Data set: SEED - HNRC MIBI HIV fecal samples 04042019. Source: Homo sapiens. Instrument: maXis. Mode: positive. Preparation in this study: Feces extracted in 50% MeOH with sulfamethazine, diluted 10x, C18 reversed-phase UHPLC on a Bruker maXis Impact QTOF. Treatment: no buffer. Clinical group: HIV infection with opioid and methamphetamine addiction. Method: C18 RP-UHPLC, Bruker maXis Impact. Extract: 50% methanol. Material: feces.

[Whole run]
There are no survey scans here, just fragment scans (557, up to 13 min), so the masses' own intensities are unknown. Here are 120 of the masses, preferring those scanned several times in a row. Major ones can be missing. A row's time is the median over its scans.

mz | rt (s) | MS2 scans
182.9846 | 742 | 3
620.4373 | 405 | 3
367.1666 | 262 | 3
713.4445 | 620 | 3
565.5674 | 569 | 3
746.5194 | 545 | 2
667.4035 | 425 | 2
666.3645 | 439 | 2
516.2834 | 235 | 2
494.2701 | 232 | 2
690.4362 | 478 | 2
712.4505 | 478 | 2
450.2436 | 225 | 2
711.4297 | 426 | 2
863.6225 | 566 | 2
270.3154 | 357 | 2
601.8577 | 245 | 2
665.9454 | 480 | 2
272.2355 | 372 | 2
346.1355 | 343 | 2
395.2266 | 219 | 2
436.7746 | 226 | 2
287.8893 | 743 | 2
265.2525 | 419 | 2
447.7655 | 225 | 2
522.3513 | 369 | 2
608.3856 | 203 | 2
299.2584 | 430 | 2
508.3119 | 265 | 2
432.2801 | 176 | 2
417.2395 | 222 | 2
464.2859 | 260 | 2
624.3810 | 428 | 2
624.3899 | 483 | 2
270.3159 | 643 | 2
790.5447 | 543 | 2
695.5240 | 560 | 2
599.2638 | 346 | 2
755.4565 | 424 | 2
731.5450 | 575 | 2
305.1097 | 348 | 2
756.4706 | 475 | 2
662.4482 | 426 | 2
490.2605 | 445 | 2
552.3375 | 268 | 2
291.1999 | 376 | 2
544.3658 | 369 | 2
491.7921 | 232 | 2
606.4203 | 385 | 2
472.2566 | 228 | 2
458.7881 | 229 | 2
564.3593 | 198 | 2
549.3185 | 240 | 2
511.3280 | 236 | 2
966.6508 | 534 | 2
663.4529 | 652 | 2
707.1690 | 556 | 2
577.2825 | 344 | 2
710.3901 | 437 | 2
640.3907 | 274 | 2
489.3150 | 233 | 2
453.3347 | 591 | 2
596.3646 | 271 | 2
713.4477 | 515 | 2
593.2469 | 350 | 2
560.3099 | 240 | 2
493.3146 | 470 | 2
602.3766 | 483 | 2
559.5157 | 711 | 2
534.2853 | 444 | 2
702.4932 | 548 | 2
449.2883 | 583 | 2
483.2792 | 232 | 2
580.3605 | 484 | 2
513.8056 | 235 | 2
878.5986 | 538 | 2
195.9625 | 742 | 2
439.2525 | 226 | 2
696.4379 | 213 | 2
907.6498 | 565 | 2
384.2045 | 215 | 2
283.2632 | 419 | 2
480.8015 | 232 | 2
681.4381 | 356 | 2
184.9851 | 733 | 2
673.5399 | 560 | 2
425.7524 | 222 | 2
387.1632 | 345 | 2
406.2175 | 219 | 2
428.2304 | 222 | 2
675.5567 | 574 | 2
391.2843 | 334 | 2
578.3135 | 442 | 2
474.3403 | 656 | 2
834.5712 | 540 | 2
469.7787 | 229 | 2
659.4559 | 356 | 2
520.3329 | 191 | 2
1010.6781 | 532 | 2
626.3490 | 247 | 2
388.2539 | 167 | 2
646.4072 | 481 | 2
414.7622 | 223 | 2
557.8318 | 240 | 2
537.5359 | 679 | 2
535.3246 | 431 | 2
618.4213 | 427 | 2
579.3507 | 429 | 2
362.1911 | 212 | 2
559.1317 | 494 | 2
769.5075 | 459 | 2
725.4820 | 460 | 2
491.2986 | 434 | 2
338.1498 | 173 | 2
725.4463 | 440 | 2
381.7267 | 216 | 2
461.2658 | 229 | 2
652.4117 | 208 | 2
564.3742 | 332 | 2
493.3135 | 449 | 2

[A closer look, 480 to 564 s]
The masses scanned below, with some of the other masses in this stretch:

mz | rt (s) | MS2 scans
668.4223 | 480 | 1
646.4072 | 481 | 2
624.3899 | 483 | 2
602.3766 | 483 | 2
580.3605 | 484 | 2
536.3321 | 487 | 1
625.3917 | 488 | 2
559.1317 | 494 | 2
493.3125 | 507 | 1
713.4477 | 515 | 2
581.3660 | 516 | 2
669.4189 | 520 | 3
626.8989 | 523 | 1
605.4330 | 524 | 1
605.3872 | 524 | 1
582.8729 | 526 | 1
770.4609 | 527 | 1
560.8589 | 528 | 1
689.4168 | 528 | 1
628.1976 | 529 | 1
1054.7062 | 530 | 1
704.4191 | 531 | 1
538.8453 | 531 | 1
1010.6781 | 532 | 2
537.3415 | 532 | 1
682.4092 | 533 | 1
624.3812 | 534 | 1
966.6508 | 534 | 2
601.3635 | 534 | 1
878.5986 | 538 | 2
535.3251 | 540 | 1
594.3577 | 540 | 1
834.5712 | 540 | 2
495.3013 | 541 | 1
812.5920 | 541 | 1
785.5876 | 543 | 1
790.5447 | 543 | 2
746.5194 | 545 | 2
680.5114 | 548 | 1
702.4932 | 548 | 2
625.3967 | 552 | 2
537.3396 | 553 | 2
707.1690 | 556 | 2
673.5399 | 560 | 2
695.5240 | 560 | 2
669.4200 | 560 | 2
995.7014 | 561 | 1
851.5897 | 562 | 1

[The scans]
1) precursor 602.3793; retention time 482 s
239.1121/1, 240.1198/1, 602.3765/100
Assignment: Best ion formula, uncertain: C27H56NO13+. A better scan would help confirm this.
Peak formulas, by exact mass: 239.1121 C9H19O7+ | 602.3765 C27H56NO13+ precursor

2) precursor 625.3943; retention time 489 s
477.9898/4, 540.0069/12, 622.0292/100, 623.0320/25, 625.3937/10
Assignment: Best ion formula, uncertain: C34H57O10+. The call may need more than this one scan. Some main peaks are unassigned, so the spectrum may be mixed.

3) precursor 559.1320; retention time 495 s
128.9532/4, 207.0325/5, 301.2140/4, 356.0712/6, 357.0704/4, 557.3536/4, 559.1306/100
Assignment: Likely siloxane background ion. A better scan would help confirm this.

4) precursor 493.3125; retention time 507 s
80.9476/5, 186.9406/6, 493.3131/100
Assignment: Best ion formula, uncertain: C26H46NaO7+. This ion alone may not settle the call.

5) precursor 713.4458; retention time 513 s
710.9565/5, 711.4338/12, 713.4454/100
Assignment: Best ion formula, uncertain: C36H66NaO12+. This ion alone may not settle the call.

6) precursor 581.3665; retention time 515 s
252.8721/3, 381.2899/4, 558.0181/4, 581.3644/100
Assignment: Composition C30H54NaO9+; not identified further. This ion alone may not settle the call.

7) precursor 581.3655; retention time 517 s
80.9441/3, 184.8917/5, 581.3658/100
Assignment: Composition C30H54NaO9+; not identified further. This ion alone may not settle the call.

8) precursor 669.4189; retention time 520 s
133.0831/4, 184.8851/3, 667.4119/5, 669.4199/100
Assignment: Composition C34H62NaO11+; not identified further. This ion alone may not settle the call.

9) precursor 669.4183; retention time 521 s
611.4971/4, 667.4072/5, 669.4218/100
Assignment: Composition C34H62NaO11+; not identified further. This ion alone may not settle the call.

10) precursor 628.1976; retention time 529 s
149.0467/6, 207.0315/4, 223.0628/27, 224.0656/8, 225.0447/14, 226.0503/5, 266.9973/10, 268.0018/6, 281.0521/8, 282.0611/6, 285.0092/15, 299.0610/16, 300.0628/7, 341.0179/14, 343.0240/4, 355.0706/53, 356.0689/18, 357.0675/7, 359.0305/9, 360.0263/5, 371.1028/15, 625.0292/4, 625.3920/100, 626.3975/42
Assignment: Likely siloxane background ion. A better scan would help confirm this.

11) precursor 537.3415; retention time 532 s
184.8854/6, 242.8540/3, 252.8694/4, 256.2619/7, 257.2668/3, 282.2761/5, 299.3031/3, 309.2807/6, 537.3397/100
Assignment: Composition C28H50NaO8+; not identified further. This ion alone may not settle the call.

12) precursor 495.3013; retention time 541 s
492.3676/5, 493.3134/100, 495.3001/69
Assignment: Best ion formula, uncertain: C33H39N2O2+. A better scan would help confirm this. Some main peaks are unassigned, so the spectrum may be mixed.

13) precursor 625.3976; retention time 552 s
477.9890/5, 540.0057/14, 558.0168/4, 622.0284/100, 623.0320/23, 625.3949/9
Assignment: Best ion formula, uncertain: C32H58NaO10+. This ion alone may not settle the call. Some main peaks are unassigned, so the spectrum may be mixed.

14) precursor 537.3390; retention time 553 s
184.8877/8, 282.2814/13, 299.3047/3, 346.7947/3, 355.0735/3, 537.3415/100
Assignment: Composition C28H50NaO8+; not identified further. This ion alone may not settle the call.

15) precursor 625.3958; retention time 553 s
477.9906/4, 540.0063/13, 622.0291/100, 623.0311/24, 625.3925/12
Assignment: Best ion formula, uncertain: C32H58NaO10+. This ion alone may not settle the call. Some main peaks are unassigned, so the spectrum may be mixed.

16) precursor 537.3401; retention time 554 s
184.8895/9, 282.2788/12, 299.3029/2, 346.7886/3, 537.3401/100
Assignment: Composition C28H50NaO8+; not identified further. This ion alone may not settle the call.

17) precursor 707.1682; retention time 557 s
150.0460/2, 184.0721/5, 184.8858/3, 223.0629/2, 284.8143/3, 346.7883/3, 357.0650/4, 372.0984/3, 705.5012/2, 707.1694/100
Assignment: Likely siloxane background ion. A better scan would help confirm this.

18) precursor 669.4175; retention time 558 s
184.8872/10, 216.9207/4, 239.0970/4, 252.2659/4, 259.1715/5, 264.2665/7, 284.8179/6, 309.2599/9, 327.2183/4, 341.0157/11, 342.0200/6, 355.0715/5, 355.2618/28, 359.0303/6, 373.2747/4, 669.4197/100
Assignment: Best ion formula, uncertain: C34H62NaO11+. This ion alone may not settle the call.

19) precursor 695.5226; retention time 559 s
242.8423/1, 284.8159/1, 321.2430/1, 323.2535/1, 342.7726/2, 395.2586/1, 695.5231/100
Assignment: Best ion formula, uncertain: C42H72NaO6+. A better scan would help confirm this.

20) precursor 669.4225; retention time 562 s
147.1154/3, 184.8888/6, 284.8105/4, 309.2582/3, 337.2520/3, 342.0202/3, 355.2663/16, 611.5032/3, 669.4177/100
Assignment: Composition C34H62NaO11+; not identified further. This ion alone may not settle the call.

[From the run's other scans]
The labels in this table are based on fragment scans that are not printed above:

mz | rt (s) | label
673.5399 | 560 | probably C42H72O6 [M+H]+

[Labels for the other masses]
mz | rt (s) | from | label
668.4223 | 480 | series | likely a PEG-type polymer or detergent, in a series with steps of C2H4O
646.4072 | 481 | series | likely a PEG-type polymer or detergent, in a series with steps of C2H4O
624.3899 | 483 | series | likely a PEG-type polymer or detergent, in a series with steps of C2H4O
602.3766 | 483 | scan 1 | tentatively C27H56NO13+, in a PEG-type series, so probably a contaminant
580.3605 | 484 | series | likely a PEG-type polymer or detergent, in a series with steps of C2H4O
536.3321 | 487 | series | likely a PEG-type polymer or detergent, in a series with steps of C2H4O
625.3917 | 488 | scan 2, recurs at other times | tentatively C34H57O10+ (the spectrum may be mixed) (perhaps background, or a peak's tail)
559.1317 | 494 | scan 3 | probably a siloxane background ion
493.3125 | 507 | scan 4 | tentatively C26H46NaO7+
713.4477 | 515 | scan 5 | tentatively C36H66NaO12+
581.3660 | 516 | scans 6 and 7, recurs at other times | probably C30H54NaO9+ (perhaps background, or a peak's tail)
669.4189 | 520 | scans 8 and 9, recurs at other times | probably C34H62NaO11+ (perhaps background, or a peak's tail)
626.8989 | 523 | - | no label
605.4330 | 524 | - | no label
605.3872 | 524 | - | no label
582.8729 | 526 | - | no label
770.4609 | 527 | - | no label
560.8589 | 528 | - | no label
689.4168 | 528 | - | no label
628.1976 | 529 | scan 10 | probably a siloxane background ion
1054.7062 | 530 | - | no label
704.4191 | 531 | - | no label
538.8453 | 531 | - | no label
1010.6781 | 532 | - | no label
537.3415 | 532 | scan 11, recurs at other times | probably C28H50NaO8+ (perhaps background, or a peak's tail)
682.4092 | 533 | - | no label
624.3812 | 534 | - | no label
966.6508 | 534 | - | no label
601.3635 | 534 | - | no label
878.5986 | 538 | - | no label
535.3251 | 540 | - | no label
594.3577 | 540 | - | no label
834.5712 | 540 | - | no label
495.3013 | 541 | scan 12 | tentatively C33H39N2O2+ (the spectrum may be mixed)
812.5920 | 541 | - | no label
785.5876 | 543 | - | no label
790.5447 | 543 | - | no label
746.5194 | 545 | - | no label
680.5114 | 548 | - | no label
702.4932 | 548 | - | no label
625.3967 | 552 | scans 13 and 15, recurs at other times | tentatively C32H58NaO10+ (the spectrum may be mixed) (perhaps background, or a peak's tail)
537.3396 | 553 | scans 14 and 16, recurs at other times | probably C28H50NaO8+ (perhaps background, or a peak's tail)
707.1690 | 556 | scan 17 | probably a siloxane background ion
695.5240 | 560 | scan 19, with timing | probably [M+Na]+ of the molecule that gives 673.5399 (C42H72O6)
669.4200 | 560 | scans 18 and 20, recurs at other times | tentatively C34H62NaO11+ (perhaps background, or a peak's tail)
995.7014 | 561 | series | likely a PEG-type polymer or detergent, in a series with steps of C2H4O
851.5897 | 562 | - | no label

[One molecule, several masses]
- At 560 s, 2 masses probably come from one molecule, C42H72O6: 673.5399 [M+H]+ and 695.5240 [M+Na]+.